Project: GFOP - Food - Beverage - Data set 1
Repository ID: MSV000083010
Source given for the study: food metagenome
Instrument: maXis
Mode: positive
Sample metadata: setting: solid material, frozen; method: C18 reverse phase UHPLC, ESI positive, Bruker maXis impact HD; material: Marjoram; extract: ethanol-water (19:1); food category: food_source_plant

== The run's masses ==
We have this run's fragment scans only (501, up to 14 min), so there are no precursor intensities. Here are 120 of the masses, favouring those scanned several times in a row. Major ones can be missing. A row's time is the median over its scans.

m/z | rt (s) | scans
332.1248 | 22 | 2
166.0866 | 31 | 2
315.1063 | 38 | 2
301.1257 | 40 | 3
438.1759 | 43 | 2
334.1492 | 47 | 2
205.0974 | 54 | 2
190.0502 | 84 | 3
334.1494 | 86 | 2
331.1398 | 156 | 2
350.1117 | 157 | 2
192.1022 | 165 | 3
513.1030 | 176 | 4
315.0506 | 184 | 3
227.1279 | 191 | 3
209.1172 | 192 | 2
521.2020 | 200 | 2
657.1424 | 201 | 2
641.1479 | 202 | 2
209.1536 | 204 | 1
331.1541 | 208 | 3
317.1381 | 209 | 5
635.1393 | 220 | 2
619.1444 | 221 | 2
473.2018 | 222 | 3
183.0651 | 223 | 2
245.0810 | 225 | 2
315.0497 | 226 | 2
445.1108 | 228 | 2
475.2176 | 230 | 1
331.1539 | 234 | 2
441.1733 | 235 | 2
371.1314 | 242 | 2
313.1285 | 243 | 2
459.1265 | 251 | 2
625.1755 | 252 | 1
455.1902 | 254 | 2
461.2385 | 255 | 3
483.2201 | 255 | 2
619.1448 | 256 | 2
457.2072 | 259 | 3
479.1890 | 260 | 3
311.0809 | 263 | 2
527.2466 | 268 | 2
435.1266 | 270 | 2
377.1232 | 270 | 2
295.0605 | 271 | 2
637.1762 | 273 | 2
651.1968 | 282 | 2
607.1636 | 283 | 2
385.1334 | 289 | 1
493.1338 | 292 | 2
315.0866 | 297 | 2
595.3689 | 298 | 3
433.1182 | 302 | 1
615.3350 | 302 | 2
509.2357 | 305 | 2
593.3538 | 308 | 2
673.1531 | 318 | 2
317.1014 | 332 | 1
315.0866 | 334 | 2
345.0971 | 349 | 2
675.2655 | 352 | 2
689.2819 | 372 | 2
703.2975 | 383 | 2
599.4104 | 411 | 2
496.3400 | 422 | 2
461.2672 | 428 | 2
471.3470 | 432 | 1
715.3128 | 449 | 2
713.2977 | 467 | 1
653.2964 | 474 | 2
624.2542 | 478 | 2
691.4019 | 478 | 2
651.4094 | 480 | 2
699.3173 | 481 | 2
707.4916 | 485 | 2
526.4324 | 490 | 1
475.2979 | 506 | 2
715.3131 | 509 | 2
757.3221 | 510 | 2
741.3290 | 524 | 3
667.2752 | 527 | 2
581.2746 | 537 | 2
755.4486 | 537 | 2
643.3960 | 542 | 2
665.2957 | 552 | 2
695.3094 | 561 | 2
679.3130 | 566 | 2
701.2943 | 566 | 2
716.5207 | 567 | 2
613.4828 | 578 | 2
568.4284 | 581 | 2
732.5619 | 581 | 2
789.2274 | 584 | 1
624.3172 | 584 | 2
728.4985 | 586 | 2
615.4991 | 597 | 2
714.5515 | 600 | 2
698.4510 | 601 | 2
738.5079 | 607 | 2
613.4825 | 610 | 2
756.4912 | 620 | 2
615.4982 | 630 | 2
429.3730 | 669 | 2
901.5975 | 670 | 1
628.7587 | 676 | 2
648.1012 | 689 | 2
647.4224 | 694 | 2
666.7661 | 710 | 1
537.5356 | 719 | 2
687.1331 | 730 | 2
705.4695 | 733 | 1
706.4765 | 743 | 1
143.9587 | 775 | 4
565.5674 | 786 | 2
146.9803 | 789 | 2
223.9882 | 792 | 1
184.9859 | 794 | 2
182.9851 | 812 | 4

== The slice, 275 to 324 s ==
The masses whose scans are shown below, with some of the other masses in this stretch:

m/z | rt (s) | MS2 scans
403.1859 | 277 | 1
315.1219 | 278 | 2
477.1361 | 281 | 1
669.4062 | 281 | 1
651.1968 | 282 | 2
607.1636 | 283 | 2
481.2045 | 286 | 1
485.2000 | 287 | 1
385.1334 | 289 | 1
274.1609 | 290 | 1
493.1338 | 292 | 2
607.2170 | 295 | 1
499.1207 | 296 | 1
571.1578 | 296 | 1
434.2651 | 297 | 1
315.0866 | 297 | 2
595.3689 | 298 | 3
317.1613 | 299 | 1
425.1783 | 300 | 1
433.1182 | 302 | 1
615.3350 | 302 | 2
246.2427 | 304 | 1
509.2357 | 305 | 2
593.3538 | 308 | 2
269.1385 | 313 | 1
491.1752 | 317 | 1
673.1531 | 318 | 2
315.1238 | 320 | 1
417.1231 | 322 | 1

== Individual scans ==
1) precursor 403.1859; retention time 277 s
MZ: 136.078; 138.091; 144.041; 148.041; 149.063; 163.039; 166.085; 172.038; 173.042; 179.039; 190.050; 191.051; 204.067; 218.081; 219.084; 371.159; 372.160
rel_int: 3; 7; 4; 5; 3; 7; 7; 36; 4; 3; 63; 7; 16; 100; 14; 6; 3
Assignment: Likely formula C21H26N2O6 ([M+H]+, ion C21H27N2O6+). (p = 0.85).
Fragment ions:
m/z 138.091 C8H12NO+
m/z 163.039 C9H7O3+
m/z 190.050 C10H8NO3+
m/z 204.067 C11H10NO3+
m/z 218.081 C12H12NO3+

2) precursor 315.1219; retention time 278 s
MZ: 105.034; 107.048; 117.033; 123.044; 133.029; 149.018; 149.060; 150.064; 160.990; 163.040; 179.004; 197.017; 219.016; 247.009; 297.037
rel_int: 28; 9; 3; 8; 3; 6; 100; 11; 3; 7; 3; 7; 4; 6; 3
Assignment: Likely Diethylene glycol dibenzoate, O=C(OCCOCCOC(=O)c1ccccc1)c1ccccc1 (C18H18O5, [M+H]+). A better scan would help confirm this. (p = 0.72).
Ranked candidates for C18H18O5 [M+H]+:
Diethylene glycol dibenzoate, O=C(OCCOCCOC(=O)c1ccccc1)c1ccccc1 0.72
not listed 0.28
Fragment ions:
m/z 105.034 C7H5O+ benzoyl
m/z 123.044 C7H7O2+ (piece *OC(=O)c1ccccc1)
m/z 149.060 C9H9O2+ (piece *CCOC(=O)c1ccccc1)
m/z 163.040 C9H7O3+

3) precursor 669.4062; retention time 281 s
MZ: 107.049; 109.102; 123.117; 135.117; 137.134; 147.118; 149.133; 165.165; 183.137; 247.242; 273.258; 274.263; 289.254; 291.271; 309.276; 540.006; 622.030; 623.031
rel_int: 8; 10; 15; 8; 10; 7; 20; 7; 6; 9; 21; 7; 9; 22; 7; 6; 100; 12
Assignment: Fragments with one fitting formula: 165.165 C12H21+, 149.133 C11H17+, 147.118 C11H15+, 135.117 C10H15+, 123.117 C9H15+, 109.102 C8H13+, 107.049 C7H7O+. No formula scored well. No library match.

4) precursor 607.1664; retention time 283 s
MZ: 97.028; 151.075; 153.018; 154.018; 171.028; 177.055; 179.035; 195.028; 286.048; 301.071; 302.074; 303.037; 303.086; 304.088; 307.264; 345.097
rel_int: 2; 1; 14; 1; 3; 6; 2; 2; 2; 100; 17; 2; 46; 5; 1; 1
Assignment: Ion formula C28H31O15+; adduct and structure open. (p = 0.96). Likely class: Flavonoids.
Fragment ions:
m/z 153.018 C7H5O4+
m/z 177.055 C10H9O3+
m/z 301.071 C16H13O6+
m/z 303.086 C16H15O6+

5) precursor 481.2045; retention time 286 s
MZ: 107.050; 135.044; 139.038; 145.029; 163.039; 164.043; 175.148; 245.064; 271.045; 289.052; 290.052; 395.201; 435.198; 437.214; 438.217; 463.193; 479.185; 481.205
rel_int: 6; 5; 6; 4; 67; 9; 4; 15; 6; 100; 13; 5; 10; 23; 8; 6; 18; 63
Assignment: Ion formula C22H34NaO10+; adduct and structure open. A better scan would help confirm this.

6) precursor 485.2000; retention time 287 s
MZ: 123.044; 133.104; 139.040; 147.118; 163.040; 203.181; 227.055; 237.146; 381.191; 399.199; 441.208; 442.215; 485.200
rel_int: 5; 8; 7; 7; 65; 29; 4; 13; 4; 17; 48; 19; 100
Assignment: Best ion formula, uncertain: C21H34NaO11+. (p = 0.77).
Fragment ions:
m/z 123.044 C7H7O2+
m/z 139.040 C7H7O3+
m/z 163.040 C9H7O3+
m/z 203.181 C15H23+
m/z 227.055 C10H11O6+
m/z 237.146 C12H22NaO3+
m/z 381.191 C20H29O7+
m/z 399.199 C18H32NaO8+ (C3H2O3 lost)
m/z 485.200 C21H34NaO11+ precursor

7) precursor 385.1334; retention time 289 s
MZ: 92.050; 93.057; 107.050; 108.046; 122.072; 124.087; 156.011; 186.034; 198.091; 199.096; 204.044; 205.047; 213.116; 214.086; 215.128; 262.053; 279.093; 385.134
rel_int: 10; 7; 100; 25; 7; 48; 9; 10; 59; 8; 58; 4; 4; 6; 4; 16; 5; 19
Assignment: Likely formula C19H20N4O3S ([M+H]+, ion C19H21N4O3S+). (p = 0.98). Likely class: Benzene and substituted derivatives.
Ranked candidates for C19H20N4O3S [M+H]+:
Cc1cc(C)nc(NS(=O)(=O)c2ccc(NCc3ccccc3O)cc2)n1 0.39
Cc1cc(C)nc(NS(=O)(=O)c2ccc(NCc3ccc(O)cc3)cc2)n1 (in silico) 0.05
not listed 0.56
Fragment ions:
m/z 92.050 C6H6N+
m/z 107.050 C7H7O+
m/z 122.072 C6H8N3+
m/z 124.087 C6H10N3+
m/z 156.011 C6H6NO2S+
m/z 385.134 C19H21N4O3S+ precursor

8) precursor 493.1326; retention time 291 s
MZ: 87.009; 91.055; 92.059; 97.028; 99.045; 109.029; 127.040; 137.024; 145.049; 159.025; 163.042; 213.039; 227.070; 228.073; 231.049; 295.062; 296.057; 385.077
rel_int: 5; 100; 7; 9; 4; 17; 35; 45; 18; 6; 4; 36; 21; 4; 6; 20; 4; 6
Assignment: Ion formula C23H25O12+; adduct and structure open. (p = 0.99).
Fragment ions:
m/z 87.009 C3H3O3+
m/z 91.055 C7H7+
m/z 109.029 C6H5O2+
m/z 127.040 C6H7O3+
m/z 137.024 C7H5O3+
m/z 213.039 C9H9O6+
m/z 295.062 C17H11O5+
m/z 385.077 C16H17O11+

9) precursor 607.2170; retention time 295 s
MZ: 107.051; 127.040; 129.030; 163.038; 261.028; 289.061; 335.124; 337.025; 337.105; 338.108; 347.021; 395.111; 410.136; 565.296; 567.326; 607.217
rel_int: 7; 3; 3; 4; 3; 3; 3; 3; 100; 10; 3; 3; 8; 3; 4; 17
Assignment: Likely formula C31H36O11 ([M+Na]+, ion C31H36NaO11+). A better scan would help confirm this. (p = 0.81).
Ranked candidates for C31H36O11 [M+Na]+:
buddlenol B, COc1cc(C(O)C(CO)Oc2c(OC)cc(C3Oc4c(OC)cc(C=CCO)cc4C3CO)cc2OC)ccc1O 0.20
Hedyotol C, COc1cc(C(O)C(CO)Oc2c(OC)cc(C3OCC4C(c5ccc(O)c(OC)c5)OCC34)cc2OC)ccc1O 0.19
not listed 0.61
Fragment ions:
m/z 337.105 C18H18NaO5+
m/z 607.217 C31H36NaO11+ precursor

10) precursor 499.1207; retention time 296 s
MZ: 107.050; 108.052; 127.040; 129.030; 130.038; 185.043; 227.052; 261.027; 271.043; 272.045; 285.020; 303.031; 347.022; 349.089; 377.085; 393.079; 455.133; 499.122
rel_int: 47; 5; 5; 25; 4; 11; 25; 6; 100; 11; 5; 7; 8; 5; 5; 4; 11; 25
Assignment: Likely formula C23H24O11 ([M+Na]+, ion C23H24NaO11+). (p = 0.96). Likely class: Organooxygen compounds.
Ranked candidates for C23H24O11 [M+Na]+:
O=C(O)CC(=O)OCC1OC(Oc2ccccc2COC(=O)c2ccccc2)C(O)C(O)C1O (in silico) 0.20
not listed 0.80
Fragment ions:
m/z 107.050 C7H7O+
m/z 127.040 C6H7O3+
m/z 129.030 C7H6NaO+
m/z 185.043 C6H10NaO5+
m/z 227.052 C8H12NaO6+
m/z 271.043 C9H12NaO8+
m/z 377.085 C16H18NaO9+
m/z 455.133 C22H24NaO9+ (CO2 lost)
m/z 499.122 C23H24NaO11+ precursor

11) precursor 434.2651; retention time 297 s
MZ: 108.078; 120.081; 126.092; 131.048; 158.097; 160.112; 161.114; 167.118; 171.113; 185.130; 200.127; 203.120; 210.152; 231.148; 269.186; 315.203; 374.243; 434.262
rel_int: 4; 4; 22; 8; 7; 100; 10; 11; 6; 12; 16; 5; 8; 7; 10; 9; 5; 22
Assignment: Best ion formula, uncertain: C23H36N3O5+. (p = 0.66).
Fragment ions:
m/z 126.092 C7H12NO+
m/z 158.097 C11H12N+
m/z 160.112 C11H14N+
m/z 167.118 C9H15N2O+
m/z 171.113 C8H15N2O2+
m/z 269.186 C14H25N2O3+
m/z 434.262 C23H36N3O5+ precursor

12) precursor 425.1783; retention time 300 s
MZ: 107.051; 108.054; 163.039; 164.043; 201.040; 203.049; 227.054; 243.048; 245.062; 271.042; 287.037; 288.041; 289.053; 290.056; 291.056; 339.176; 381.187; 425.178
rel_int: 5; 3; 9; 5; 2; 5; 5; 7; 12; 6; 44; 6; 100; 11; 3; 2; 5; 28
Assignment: Likely formula C19H30O9 ([M+Na]+, ion C19H30NaO9+). (p = 0.96).
Ranked candidates for C19H30O9 [M+Na]+:
C=CC(C)(CCC=C(C)C)OC1OC(COC(=O)CC(=O)O)C(O)C(O)C1O 0.49
CC(C)=CCCC(C)=CCOC1OC(COC(=O)CC(=O)O)C(O)C(O)C1O 0.18
not listed 0.33
Fragment ions:
m/z 163.039 C9H7O3+
m/z 243.048 C8H12NaO7+
m/z 287.037 C9H12NaO9+
m/z 289.053 C9H14NaO9+
m/z 425.178 C19H30NaO9+ precursor

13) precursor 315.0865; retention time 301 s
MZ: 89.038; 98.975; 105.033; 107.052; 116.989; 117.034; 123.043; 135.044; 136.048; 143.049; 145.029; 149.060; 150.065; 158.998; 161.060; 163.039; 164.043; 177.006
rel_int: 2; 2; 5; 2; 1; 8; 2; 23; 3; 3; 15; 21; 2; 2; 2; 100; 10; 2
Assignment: Likely formula C17H14O6 ([M+H]+, ion C17H15O6+). (p = 0.82).
Ranked candidates for C17H14O6 [M+H]+:
3,4-Dihydroxycinnamoyl-(Z)-2-(3,4-dihydroxyphenyl)ethenol, O=C(C=Cc1ccc(O)c(O)c1)OC=Cc1ccc(O)c(O)c1 0.27
O=C(C=Cc1ccc(O)c(O)c1)Cc1ccc(O)cc1C(=O)O 0.06
O=C(C=Cc1ccc(O)c(O)c1)OC=Cc1cc(O)cc(O)c1 0.04
not listed 0.63
Fragment ions:
m/z 105.033 C7H5O+
m/z 117.034 C8H5O+
m/z 135.044 C8H7O2+
m/z 145.029 C9H5O2+
m/z 149.060 C9H9O2+
m/z 163.039 C9H7O3+

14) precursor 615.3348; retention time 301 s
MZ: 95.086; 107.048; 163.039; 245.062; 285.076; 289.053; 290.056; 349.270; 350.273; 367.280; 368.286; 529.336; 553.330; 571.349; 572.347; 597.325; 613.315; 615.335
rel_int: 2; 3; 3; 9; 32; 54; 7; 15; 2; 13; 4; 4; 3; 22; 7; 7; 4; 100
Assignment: Likely formula C29H52O12 ([M+Na]+, ion C29H52NaO12+). (p = 0.87).
Fragment ions:
m/z 95.086 C7H11+
m/z 163.039 C9H7O3+
m/z 285.076 C16H13O5+
m/z 289.053 C9H14NaO9+
m/z 529.336 C26H50NaO9+ (C3H2O3 lost)
m/z 597.325 C29H50NaO11+ (H2O lost)
m/z 615.335 C29H52NaO12+ precursor

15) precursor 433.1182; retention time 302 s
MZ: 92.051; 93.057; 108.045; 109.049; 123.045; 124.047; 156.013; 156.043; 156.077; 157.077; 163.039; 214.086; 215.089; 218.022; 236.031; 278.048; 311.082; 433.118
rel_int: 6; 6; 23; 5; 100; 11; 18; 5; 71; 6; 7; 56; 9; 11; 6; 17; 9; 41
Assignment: Fragments with one fitting formula: 156.077 C6H10N3O2+, 123.045 C7H7O2+, 108.045 C6H6NO+. No formula scored well. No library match.

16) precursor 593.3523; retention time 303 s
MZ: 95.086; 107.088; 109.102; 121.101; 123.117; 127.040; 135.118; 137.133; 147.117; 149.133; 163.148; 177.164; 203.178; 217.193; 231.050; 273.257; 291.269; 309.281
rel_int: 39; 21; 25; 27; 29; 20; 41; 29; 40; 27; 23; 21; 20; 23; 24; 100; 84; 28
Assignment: Best ion formula, uncertain: C29H53O12+. (p = 0.77).
Fragment ions:
m/z 95.086 C7H11+
m/z 109.102 C8H13+
m/z 121.101 C9H13+
m/z 123.117 C9H15+
m/z 127.040 C6H7O3+
m/z 135.118 C10H15+
m/z 137.133 C10H17+
m/z 147.117 C11H15+
m/z 149.133 C11H17+
m/z 163.148 C12H19+
m/z 177.164 C13H21+
m/z 231.050 C9H11O7+
m/z 273.257 C20H33+
m/z 291.269 C20H35O+

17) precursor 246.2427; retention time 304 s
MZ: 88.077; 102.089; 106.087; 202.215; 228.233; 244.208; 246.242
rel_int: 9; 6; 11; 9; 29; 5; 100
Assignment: Likely formula C14H31NO2 ([M+H]+, ion C14H32NO2+). A better scan would help confirm this. (p = 0.83).
Ranked candidates:
3-(undecylamino)propane-1,2-diol, CCCCCCCCCCCNCC(O)CO as [M+H]+ 0.20
Myristic acid, CCCCCCCCCCCCCC(=O)O as [M+NH4]+ 0.06
not listed 0.74
Fragment ions:
m/z 88.077 C4H10NO+
m/z 106.087 C4H12NO2+
m/z 228.233 C14H30NO+ (H2O lost)
m/z 246.242 C14H32NO2+ precursor

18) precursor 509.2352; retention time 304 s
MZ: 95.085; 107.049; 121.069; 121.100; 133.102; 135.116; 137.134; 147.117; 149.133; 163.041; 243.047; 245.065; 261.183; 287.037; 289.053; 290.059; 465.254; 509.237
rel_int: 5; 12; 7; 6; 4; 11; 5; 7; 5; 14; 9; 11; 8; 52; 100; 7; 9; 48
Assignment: Likely formula C24H38O10 ([M+Na]+, ion C24H38NaO10+). (p = 0.90).
Fragment ions:
m/z 95.085 C7H11+
m/z 107.049 C7H7O+
m/z 133.102 C10H13+
m/z 137.134 C10H17+
m/z 147.117 C11H15+
m/z 149.133 C11H17+
m/z 243.047 C8H12NaO7+
m/z 245.065 C8H14NaO7+
m/z 261.183 C15H26NaO2+
m/z 289.053 C9H14NaO9+
m/z 509.237 C24H38NaO10+ precursor

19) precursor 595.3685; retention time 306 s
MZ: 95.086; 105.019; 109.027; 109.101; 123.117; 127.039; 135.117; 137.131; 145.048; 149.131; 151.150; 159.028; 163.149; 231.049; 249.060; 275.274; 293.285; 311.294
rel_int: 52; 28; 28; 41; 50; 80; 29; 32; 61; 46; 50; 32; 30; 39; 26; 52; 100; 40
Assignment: Likely formula C29H54O12 ([M+H]+, ion C29H55O12+). (p = 0.93).
Fragment ions:
m/z 95.086 C7H11+
m/z 105.019 C3H5O4+
m/z 109.101 C8H13+
m/z 123.117 C9H15+
m/z 127.039 C6H7O3+
m/z 135.117 C10H15+
m/z 159.028 C6H7O5+
m/z 163.149 C12H19+
m/z 231.049 C9H11O7+
m/z 249.060 C9H13O8+
m/z 275.274 C20H35+
m/z 293.285 C20H37O+
m/z 311.294 C20H39O2+

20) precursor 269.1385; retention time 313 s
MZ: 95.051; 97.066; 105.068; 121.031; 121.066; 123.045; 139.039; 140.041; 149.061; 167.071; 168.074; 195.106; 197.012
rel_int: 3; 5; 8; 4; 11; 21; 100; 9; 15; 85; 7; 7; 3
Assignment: Best ion formula, uncertain: C14H21O5+. (p = 0.62).
Fragment ions:
m/z 121.066 C8H9O+
m/z 123.045 C7H7O2+
m/z 139.039 C7H7O3+
m/z 149.061 C9H9O2+
m/z 167.071 C9H11O3+

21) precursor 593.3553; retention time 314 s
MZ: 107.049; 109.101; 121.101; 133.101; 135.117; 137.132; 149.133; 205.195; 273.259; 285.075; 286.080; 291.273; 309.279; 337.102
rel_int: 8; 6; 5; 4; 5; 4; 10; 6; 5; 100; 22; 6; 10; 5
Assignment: Best ion formula, uncertain: C29H53O12+. A better scan would help confirm this.

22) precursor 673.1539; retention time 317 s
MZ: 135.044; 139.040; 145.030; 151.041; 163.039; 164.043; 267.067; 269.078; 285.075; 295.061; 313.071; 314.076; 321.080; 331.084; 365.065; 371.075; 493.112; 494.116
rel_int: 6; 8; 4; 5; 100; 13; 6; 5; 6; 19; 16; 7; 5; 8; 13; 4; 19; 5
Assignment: Best ion formula, uncertain: C35H29O14+. A better scan would help confirm this. (p = 0.54).
Fragment ions:
m/z 135.044 C8H7O2+
m/z 139.040 C7H7O3+
m/z 145.030 C9H5O2+
m/z 163.039 C9H7O3+
m/z 285.075 C16H13O5+
m/z 295.061 C17H11O5+
m/z 313.071 C17H13O6+
m/z 493.112 C26H21O10+

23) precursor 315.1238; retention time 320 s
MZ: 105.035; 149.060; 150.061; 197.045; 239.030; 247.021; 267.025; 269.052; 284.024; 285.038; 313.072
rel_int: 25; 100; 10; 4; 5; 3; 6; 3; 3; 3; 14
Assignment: Tentatively Diethylene glycol dibenzoate, O=C(OCCOCCOC(=O)c1ccccc1)c1ccccc1 (C18H18O5, [M+H]+). A better scan would help confirm this. (p = 0.53).
Ranked candidates for C18H18O5 [M+H]+:
Diethylene glycol dibenzoate, O=C(OCCOCCOC(=O)c1ccccc1)c1ccccc1 0.53
not listed 0.47
Fragment ions:
m/z 149.060 C9H9O2+

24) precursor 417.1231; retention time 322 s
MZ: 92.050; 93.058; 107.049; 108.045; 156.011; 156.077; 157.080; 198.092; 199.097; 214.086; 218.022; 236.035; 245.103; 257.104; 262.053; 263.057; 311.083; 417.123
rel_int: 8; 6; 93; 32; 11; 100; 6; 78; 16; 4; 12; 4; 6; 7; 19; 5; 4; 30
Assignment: Tentatively COc1cc(NS(=O)(=O)c2ccc(NCc3ccccc3O)cc2)nc(OC)n1 (C19H20N4O5S, [M+H]+). (p = 0.55).
Ranked candidates for C19H20N4O5S [M+H]+:
COc1cc(NS(=O)(=O)c2ccc(NCc3ccccc3O)cc2)nc(OC)n1 0.55
not listed 0.45
Fragment ions:
m/z 92.050 C6H6N+
m/z 107.049 C7H7O+
m/z 108.045 C6H6NO+
m/z 156.077 C6H10N3O2+
m/z 257.104 C13H13N4O2+
m/z 262.053 C11H10N4O2S+•
m/z 417.123 C19H21N4O5S+ precursor

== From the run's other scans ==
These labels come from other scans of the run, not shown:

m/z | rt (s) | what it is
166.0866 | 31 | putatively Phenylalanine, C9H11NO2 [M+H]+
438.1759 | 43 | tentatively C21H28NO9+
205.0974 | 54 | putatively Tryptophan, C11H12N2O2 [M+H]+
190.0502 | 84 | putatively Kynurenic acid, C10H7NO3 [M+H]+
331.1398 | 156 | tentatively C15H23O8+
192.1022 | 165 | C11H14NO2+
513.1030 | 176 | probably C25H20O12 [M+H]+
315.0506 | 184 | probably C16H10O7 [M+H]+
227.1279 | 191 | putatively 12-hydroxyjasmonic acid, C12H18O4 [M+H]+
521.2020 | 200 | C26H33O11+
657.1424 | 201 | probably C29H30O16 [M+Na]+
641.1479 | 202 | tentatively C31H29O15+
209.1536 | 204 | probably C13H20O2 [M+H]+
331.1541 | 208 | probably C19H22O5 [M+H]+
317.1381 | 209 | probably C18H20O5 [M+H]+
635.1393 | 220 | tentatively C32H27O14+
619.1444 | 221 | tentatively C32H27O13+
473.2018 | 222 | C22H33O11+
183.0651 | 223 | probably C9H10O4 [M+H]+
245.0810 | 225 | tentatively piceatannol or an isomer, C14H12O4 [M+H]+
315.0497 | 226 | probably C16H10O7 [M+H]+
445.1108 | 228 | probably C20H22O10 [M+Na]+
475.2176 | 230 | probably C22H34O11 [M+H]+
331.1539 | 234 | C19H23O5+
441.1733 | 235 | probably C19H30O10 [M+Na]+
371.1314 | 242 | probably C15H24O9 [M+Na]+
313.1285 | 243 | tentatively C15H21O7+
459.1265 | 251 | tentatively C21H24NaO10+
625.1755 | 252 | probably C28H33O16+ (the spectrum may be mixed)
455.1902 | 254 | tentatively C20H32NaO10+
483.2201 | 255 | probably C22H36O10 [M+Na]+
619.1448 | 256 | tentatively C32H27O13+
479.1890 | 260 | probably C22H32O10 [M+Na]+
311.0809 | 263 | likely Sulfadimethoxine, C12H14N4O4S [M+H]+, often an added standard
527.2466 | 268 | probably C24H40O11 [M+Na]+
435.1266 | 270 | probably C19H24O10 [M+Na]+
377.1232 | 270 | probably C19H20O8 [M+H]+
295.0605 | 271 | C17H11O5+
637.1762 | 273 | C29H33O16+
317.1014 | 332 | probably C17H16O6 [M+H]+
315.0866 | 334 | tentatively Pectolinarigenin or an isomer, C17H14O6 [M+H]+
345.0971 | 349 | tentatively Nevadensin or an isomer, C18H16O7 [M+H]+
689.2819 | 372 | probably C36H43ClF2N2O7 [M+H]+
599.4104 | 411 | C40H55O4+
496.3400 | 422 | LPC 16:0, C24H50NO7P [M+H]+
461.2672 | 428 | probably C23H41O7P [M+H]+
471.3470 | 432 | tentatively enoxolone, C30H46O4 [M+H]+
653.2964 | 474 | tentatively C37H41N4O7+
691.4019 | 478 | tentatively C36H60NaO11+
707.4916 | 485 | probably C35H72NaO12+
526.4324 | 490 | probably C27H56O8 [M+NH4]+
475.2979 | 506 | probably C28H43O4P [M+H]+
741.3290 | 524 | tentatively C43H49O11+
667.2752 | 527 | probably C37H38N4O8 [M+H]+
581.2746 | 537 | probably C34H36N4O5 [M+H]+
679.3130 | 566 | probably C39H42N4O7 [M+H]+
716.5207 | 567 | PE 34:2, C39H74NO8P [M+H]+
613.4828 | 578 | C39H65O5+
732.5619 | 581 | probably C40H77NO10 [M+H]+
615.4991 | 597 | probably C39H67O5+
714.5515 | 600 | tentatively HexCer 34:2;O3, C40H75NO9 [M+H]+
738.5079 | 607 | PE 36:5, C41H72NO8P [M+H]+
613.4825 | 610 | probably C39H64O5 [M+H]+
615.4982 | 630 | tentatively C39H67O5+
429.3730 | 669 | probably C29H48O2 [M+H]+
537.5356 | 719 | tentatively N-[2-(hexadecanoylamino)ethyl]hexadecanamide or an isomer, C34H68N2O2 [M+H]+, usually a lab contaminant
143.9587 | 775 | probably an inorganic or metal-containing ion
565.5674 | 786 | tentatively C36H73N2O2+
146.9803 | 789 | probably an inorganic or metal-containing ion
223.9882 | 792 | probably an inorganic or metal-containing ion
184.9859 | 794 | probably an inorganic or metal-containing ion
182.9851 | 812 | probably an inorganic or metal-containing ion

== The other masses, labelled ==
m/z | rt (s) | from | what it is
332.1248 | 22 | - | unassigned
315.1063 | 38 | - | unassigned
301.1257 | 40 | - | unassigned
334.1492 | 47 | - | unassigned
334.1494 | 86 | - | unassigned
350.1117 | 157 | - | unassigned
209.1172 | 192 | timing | probably [M+H-H2O]+ of the molecule that gives 227.1279 (putatively 12-hydroxyjasmonic acid)
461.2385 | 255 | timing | probably [M+H]+ of the molecule that gives 483.2201 (C22H36O10)
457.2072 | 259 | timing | probably [M+H]+ of the molecule that gives 479.1890 (C22H32O10)
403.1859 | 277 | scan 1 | probably C21H26N2O6 [M+H]+
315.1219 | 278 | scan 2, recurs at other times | likely Diethylene glycol dibenzoate, C18H18O5 [M+H]+, usually a lab contaminant (perhaps background, or a peak's tail)
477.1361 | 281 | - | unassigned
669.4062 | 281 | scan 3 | unassigned
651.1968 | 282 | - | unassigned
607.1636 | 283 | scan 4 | C28H31O15+
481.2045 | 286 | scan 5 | probably C22H34NaO10+
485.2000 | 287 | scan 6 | tentatively C21H34NaO11+
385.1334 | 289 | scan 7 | probably C19H20N4O3S [M+H]+
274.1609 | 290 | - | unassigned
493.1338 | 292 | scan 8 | C23H25O12+
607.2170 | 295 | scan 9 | probably C31H36O11 [M+Na]+
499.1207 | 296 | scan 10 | probably C23H24O11 [M+Na]+
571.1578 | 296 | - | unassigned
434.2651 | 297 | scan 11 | tentatively C23H36N3O5+
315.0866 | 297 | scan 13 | probably C17H14O6 [M+H]+
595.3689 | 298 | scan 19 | probably C29H54O12 [M+H]+
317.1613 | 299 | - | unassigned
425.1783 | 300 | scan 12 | probably C19H30O9 [M+Na]+
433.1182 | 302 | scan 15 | unassigned
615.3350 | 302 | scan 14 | probably C29H52O12 [M+Na]+
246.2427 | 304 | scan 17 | probably C14H31NO2 [M+H]+
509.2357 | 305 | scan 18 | probably C24H38O10 [M+Na]+
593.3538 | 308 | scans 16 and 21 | tentatively C29H53O12+
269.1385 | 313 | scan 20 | tentatively C14H21O5+
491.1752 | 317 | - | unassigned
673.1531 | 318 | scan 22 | tentatively C35H29O14+
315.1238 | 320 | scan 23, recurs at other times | tentatively Diethylene glycol dibenzoate, C18H18O5 [M+H]+, usually a lab contaminant (perhaps background, or a peak's tail)
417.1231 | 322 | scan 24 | tentatively COc1cc(NS(=O)(=O)c2ccc(NCc3ccccc3O)cc2)nc(OC)n1, C19H20N4O5S [M+H]+
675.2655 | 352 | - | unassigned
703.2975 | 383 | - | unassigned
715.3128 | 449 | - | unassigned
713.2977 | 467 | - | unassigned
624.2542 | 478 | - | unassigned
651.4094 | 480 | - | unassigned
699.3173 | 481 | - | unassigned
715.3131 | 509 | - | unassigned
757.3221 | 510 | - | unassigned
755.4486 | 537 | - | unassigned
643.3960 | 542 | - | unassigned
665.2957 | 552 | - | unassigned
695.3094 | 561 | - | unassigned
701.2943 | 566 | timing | probably [M+Na]+ of the molecule that gives 679.3130 (C39H42N4O7)
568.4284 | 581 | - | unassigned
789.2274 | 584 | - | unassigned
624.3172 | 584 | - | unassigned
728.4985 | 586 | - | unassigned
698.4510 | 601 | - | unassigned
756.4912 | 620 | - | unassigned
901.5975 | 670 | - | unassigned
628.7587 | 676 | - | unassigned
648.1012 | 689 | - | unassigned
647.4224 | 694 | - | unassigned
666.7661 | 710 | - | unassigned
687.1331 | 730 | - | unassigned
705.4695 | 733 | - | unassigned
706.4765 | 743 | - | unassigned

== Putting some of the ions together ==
- At 191 s, 2 masses probably come from one molecule, putatively 12-hydroxyjasmonic acid (C12H18O4): 227.1279 [M+H]+ and 209.1172 [M+H-H2O]+.
- At 255 s, 2 masses probably come from one molecule, C22H36O10: 483.2201 [M+Na]+ and 461.2385 [M+H]+.
- At 260 s, 2 masses probably come from one molecule, C22H32O10: 479.1890 [M+Na]+ and 457.2072 [M+H]+.
- At 566 s, 2 masses probably come from one molecule, C39H42N4O7: 679.3130 [M+H]+ and 701.2943 [M+Na]+.